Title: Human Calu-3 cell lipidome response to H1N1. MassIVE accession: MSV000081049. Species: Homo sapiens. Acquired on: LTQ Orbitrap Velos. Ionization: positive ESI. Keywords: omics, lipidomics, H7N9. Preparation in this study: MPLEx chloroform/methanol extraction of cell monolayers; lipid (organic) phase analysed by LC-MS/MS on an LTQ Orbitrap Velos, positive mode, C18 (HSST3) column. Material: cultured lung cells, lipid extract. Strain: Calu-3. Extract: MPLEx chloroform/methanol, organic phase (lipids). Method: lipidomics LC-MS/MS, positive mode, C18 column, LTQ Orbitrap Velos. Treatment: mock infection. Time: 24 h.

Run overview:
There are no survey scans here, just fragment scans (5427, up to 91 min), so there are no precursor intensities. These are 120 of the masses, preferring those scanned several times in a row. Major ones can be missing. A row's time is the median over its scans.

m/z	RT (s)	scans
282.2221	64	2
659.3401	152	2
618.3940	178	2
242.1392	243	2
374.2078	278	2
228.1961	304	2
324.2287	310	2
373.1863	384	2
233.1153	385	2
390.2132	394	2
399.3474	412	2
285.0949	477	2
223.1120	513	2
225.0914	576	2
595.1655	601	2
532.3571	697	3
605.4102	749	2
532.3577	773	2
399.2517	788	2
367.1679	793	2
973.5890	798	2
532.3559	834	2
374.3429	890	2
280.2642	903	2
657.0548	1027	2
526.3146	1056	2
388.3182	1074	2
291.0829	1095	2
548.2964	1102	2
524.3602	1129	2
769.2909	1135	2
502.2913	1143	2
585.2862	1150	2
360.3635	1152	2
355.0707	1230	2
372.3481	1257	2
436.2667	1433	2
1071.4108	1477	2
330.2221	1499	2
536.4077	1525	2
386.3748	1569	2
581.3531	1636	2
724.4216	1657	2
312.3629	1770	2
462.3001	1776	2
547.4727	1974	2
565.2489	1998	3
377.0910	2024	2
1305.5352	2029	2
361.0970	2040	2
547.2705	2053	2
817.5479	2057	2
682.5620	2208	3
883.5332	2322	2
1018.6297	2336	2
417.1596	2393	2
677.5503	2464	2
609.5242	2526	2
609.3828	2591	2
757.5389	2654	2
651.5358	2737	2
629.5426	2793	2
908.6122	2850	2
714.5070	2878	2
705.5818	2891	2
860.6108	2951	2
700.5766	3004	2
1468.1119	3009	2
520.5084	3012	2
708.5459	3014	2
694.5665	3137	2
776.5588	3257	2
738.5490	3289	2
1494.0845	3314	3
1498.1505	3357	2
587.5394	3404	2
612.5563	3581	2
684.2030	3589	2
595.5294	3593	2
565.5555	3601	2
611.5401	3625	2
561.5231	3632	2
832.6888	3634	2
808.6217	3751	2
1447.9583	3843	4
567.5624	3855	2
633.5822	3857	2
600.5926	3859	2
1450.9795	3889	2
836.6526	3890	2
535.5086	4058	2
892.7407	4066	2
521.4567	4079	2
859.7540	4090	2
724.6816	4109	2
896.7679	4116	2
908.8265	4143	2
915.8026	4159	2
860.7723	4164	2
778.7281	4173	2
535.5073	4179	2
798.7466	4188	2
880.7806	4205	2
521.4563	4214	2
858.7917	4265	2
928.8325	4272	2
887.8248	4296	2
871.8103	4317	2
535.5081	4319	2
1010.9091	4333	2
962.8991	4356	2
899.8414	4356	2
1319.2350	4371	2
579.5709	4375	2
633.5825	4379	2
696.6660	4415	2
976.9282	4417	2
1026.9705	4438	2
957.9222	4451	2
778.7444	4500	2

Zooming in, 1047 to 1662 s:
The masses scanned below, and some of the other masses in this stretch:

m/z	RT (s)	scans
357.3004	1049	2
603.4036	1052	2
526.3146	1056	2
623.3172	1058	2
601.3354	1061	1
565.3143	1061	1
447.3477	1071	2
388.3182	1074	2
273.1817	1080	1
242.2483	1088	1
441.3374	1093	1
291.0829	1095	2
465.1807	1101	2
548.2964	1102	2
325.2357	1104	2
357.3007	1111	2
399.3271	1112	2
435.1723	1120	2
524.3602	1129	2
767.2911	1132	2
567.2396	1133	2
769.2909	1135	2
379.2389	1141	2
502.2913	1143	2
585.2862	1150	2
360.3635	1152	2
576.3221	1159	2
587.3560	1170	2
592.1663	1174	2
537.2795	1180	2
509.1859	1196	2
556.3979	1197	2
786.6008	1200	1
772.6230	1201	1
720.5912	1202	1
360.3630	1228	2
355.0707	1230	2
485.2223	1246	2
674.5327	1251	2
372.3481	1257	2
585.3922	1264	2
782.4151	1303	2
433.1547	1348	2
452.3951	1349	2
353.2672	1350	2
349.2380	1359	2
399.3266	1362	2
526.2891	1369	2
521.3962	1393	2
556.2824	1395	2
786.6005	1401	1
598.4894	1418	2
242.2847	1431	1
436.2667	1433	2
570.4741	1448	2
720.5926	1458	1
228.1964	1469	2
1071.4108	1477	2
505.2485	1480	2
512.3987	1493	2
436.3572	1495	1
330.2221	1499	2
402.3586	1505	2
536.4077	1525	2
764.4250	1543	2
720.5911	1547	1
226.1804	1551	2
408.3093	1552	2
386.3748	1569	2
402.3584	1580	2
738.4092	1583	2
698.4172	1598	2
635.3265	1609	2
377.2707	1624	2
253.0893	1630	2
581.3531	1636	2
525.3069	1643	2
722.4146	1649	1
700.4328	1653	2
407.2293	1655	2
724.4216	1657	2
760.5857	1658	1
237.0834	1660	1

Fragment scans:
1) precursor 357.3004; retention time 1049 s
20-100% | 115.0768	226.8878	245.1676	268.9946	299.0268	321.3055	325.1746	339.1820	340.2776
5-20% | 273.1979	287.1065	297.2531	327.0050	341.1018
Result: Best ion formula, uncertain: C21H41O4+. This scan alone may not settle the call. Some main peaks are unassigned, so the spectrum may be mixed.

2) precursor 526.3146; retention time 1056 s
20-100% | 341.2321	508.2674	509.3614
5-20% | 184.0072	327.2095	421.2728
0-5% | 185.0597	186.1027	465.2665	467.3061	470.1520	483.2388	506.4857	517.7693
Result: The ion is C24H49NO9P+. This scan alone may not settle the call. Some main peaks are unassigned, so the spectrum may be mixed.

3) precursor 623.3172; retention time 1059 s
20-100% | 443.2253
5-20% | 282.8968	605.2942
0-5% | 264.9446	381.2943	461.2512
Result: A weak lead: LPI 18:0, C27H53O12P, [M+Na]+. This scan alone may not settle the call.
Peak assignments: 443.2253: C20H36NaO9+

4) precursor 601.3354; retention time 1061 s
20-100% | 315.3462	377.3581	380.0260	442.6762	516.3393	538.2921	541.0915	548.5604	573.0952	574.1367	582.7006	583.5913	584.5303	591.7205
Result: Appears at about the same time as scan 3, and together they fit one molecule, C27H53O12P, as [M+Na]+ there and [M+H]+ here. So this ion is probably C27H54O12P+.

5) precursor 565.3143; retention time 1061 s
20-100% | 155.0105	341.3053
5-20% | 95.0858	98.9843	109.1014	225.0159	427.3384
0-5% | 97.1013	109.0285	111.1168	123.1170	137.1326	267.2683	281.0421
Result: Best ion formula, uncertain: C27H50O10P+. Class: Glycerophospholipids.
Peak assignments: 95.0858: C7H11+; 97.1013: C7H13+; 98.9843: H4O4P+; 109.0285: C6H5O2+; 109.1014: C8H13+; 123.1170: C9H15+; 155.0105: C3H8O5P+; 225.0159: C6H10O7P+; 267.2683: C18H35O+; 281.0421: C9H14O8P+; 341.3053: C21H41O3+

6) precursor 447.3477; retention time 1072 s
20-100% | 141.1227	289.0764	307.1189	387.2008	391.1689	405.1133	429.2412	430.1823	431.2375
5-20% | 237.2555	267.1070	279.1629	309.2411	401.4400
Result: Best ion formula, uncertain: C28H47O4+. Some main peaks are unassigned, so the spectrum may be mixed.

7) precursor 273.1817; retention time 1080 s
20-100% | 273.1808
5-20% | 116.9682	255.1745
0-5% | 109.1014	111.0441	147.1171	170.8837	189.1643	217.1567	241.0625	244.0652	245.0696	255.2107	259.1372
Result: Low-mass fragments fit 147.1171 C11H15+, 109.1014 C8H13+.

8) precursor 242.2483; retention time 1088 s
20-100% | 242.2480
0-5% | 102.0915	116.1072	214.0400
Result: The ion is C15H32NO+.
Structure candidates for C15H31NO [M+H]+, most likely first: N-tridecylacetamide, CCCCCCCCCCCCCNC(C)=O, p=0.07; N-(8-methylnonyl)pentanamide, CCCCC(=O)NCCCCCCCC(C)C, p=0.04; N-(propan-2-yl)dodecanamide, CCCCCCCCCCCC(=O)NC(C)C, p=0.04; N-decylpentanamide, CCCCCCCCCCNC(=O)CCCC, p=0.03; not listed, p=0.82
Peak assignments: 102.0915: C5H12NO+; 116.1072: C6H14NO+; 242.2480: C15H32NO+ precursor

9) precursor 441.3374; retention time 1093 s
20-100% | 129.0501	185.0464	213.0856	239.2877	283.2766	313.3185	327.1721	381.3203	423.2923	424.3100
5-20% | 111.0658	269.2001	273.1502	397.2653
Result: Precursor loses NH3 to 424.3100. Low-mass fragments fit 111.0658 C4H7N4+.

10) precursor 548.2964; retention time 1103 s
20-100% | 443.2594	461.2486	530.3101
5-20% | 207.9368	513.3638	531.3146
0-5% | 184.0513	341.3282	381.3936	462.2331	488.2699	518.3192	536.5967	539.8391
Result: The ion is C24H48NNaO9P+. This scan alone may not settle the call.

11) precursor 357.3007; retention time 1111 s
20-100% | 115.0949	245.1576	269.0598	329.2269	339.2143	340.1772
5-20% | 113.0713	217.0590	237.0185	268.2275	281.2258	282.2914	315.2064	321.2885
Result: Best ion formula, uncertain: C21H41O4+. This scan alone may not settle the call. Some main peaks are unassigned, so the spectrum may be mixed.

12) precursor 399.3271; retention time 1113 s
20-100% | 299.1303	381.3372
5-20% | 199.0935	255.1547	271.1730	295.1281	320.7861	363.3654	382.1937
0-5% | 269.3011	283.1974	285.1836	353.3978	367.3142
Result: The ion is C27H43O2+. This scan alone may not settle the call. Some main peaks are unassigned, so the spectrum may be mixed.

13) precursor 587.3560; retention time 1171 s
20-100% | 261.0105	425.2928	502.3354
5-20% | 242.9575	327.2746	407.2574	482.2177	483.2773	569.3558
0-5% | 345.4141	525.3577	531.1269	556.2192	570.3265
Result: Best ion formula, uncertain: C32H52NaO8+. This scan alone may not settle the call. Some main peaks are unassigned, so the spectrum may be mixed.

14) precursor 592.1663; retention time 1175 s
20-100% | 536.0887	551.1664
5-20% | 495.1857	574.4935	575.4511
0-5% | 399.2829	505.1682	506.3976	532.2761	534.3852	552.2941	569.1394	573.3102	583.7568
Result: Tentative formulas, best first: C27H30NO14+ 0.12.

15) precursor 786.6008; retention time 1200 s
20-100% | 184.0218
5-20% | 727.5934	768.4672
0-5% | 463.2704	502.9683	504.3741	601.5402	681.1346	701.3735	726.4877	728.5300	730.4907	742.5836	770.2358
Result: Best ion formula, uncertain: C44H85NO8P+.

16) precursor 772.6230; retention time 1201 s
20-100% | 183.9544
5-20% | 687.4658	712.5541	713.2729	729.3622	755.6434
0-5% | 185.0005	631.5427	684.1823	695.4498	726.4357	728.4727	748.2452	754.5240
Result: Best ion formula, uncertain: C44H87NO7P+.

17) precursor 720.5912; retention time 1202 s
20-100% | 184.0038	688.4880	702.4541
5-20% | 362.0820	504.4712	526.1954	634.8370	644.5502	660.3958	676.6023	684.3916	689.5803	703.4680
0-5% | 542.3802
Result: Best ion formula, uncertain: C40H83NO7P+.

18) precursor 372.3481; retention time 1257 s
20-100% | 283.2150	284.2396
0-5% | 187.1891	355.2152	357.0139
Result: Best ion formula, uncertain: C22H46NO3+. Some main peaks are unassigned, so the spectrum may be mixed.

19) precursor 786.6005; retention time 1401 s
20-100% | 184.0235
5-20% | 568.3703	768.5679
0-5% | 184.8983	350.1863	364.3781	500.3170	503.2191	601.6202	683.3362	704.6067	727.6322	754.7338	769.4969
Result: Best ion formula, uncertain: C44H85NO8P+.
Peak assignments: 184.0235: C7H6NO5+; 768.5679: C44H81O8P+•

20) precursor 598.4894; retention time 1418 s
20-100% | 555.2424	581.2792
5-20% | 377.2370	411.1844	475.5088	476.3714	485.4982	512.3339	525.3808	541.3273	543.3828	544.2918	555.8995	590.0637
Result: The ion is C31H68NO9+. This scan alone may not settle the call. Some main peaks are unassigned, so the spectrum may be mixed.

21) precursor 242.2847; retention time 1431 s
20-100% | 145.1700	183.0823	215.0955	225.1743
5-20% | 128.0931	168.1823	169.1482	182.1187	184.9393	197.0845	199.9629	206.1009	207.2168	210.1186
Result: Best ion formula, uncertain: C16H36N+. Some main peaks are unassigned, so the spectrum may be mixed.

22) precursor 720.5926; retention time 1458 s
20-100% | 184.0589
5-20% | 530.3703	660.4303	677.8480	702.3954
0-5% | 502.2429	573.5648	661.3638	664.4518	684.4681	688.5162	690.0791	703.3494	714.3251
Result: Best ion formula, uncertain: C40H83NO7P+.

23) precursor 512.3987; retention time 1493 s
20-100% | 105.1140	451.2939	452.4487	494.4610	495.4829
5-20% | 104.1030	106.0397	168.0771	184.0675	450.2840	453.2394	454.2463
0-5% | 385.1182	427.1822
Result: Low-mass fragments fit 106.0397 C5H4N3+, 105.1140 C3H13N4+.

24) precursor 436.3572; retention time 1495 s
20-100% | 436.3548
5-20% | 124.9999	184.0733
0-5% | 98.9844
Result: Ion C23H51NO4P+, likely [M+H]+ of C23H50NO4P; structure open.
Structure candidates, most likely first: 2-[hydroxy(octadecoxy)phosphoryl]oxyethyl-trimethylazanium, CCCCCCCCCCCCCCCCCCOP(=O)([O-])OCC[N+](C)(C)C as [M+H]+, p=0.48; CCCCCCCCCCCCCCCCC(C)OP(=O)(O)OCC[N+](C)(C)C as [M+H]+, p=0.05; not listed, p=0.47
Peak assignments: 98.9844: H4O4P+; 124.9999: C2H6O4P+; 184.0733: C5H15NO4P+; 436.3548: C23H51NO4P+ precursor

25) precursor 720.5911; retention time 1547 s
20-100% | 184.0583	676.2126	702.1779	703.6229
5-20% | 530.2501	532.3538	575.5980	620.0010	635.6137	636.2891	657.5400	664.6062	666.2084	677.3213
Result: Best ion formula, uncertain: C40H83NO7P+.

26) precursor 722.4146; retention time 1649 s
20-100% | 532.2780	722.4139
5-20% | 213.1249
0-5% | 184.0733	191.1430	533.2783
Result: Tentatively Antioxidant TH-1790, Cc1cc(C(C)(C)C)c(O)c(C)c1Cn1c(=O)n(Cc2c(C)cc(C(C)(C)C)c(O)c2C)c(=O)n(Cc2c(C)cc(C(C)(C)C)c(O)c2C)c1=O (C42H57N3O6, [M+Na]+).
Structure candidates for C42H57N3O6 [M+Na]+, most likely first: Antioxidant TH-1790, Cc1cc(C(C)(C)C)c(O)c(C)c1Cn1c(=O)n(Cc2c(C)cc(C(C)(C)C)c(O)c2C)c(=O)n(Cc2c(C)cc(C(C)(C)C)c(O)c2C)c1=O, p=0.57; CCc1cc(Cn2c(=O)n(Cc3cc(CC)c(O)c(C(C)(C)C)c3)c(=O)n(Cc3cc(CC)c(O)c(C(C)(C)C)c3)c2=O)cc(C(C)(C)C)c1O, p=0.04; CC(C)c1cc(Cn2c(=O)n(Cc3cc(C(C)C)c(O)c(C(C)C)c3)c(=O)n(Cc3cc(C(C)C)c(O)c(C(C)C)c3)c2=O)cc(C(C)C)c1O, p=0.04; not listed, p=0.35
Peak assignments: 191.1430: C13H19O+; 213.1249: C13H18NaO+; 532.2780: C29H39N3NaO5+; 722.4139: C42H57N3NaO6+ precursor

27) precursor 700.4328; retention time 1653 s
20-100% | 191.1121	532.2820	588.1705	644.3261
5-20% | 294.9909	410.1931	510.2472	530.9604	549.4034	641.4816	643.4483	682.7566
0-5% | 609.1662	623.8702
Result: Comes out with scan 26, and together they fit one molecule, C42H57N3O6, as [M+Na]+ there and [M+H]+ here. That would make the ion C42H58N3O6+.

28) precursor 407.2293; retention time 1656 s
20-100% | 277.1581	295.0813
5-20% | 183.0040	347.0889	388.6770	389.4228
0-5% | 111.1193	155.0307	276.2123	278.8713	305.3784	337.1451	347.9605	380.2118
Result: The ion is C20H39O4S2+. This scan alone may not settle the call. Some main peaks are unassigned, so the spectrum may be mixed.

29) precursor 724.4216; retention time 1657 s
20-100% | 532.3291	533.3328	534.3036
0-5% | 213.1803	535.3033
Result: Tentative formulas, best first: C45H58NO7+ 0.26.

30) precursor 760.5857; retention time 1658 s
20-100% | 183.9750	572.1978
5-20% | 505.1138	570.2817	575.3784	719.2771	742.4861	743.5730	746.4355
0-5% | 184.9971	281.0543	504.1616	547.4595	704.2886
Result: Best ion formula, uncertain: C42H83NO8P+.

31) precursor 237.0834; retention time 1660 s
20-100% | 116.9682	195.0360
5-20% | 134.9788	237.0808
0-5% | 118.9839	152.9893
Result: Reads as inorganic or metal-containing ion.

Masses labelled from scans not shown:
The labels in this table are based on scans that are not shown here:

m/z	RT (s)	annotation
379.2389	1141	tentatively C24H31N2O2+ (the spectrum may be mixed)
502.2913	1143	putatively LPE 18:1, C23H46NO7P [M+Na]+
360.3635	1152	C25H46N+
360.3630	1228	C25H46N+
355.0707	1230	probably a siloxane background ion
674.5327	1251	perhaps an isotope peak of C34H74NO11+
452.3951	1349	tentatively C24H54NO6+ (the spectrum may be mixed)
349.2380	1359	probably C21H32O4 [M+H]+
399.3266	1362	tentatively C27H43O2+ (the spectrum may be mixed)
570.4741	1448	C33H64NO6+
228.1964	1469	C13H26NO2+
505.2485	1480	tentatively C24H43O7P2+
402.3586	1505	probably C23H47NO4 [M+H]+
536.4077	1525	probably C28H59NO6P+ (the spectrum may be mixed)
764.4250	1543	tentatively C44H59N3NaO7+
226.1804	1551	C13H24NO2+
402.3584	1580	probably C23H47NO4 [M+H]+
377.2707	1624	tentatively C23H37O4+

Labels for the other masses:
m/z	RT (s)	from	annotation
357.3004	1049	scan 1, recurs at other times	tentatively C21H41O4+ (the spectrum may be mixed) (perhaps background, or a peak's tail)
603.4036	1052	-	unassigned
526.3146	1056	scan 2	probably C24H49NO9P+ (the spectrum may be mixed)
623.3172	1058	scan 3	tentatively LPI 18:0, C27H53O12P [M+Na]+
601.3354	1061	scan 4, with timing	probably [M+H]+ of the molecule that gives 623.3172 (tentatively LPI 18:0)
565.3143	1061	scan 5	tentatively C27H50O10P+
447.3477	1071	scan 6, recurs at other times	tentatively C28H47O4+ (the spectrum may be mixed) (perhaps background, or a peak's tail)
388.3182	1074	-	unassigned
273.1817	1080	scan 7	unassigned
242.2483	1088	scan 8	C15H32NO+
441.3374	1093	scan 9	unassigned
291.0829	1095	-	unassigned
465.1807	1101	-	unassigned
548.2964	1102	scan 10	probably C24H48NNaO9P+
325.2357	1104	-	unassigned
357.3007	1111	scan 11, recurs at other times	tentatively C21H41O4+ (the spectrum may be mixed) (perhaps background, or a peak's tail)
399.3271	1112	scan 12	probably C27H43O2+ (the spectrum may be mixed)
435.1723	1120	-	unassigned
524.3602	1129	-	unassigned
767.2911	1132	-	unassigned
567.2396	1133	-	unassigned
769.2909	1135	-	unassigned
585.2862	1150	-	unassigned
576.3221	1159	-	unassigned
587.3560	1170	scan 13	tentatively C32H52NaO8+ (the spectrum may be mixed)
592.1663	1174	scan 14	unassigned
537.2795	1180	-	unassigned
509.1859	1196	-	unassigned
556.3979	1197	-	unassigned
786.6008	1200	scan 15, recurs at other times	tentatively C44H85NO8P+ (perhaps background, or a peak's tail)
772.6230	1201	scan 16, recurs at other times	tentatively C44H87NO7P+ (perhaps background, or a peak's tail)
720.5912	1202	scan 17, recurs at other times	tentatively C40H83NO7P+ (perhaps background, or a peak's tail)
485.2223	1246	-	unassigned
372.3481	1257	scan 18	tentatively C22H46NO3+ (the spectrum may be mixed)
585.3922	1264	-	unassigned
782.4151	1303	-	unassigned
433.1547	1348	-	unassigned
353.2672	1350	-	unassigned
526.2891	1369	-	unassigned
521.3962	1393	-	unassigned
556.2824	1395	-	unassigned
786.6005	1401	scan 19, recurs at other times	tentatively C44H85NO8P+ (perhaps background, or a peak's tail)
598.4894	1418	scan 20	probably C31H68NO9+ (the spectrum may be mixed)
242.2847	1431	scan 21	tentatively C16H36N+ (the spectrum may be mixed)
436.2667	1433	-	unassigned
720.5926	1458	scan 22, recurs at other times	tentatively C40H83NO7P+ (perhaps background, or a peak's tail)
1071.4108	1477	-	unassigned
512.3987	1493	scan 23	unassigned
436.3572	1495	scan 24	probably C23H50NO4P [M+H]+
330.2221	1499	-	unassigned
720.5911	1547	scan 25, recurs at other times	tentatively C40H83NO7P+ (perhaps background, or a peak's tail)
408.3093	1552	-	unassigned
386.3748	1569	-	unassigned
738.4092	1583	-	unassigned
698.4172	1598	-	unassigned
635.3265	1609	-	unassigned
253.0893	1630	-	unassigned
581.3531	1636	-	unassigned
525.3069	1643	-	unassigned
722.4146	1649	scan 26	tentatively Antioxidant TH-1790, C42H57N3O6 [M+Na]+, usually a lab contaminant
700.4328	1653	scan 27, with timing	probably [M+H]+ of the molecule that gives 722.4146 (tentatively Antioxidant TH-1790), usually a lab contaminant
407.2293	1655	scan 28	probably C20H39O4S2+ (the spectrum may be mixed)
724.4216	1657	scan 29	unassigned
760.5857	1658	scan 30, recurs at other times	tentatively C42H83NO8P+ (perhaps background, or a peak's tail)
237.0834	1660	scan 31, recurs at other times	probably an inorganic or metal-containing ion (perhaps background, or a peak's tail)

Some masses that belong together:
- At 1058 s, 2 masses probably come from one molecule, tentatively LPI 18:0 (C27H53O12P): 623.3172 [M+Na]+ and 601.3354 [M+H]+.
- At 1649 s, 2 masses probably come from one molecule, tentatively Antioxidant TH-1790 (C42H57N3O6), usually a lab contaminant: 722.4146 [M+Na]+ and 700.4328 [M+H]+.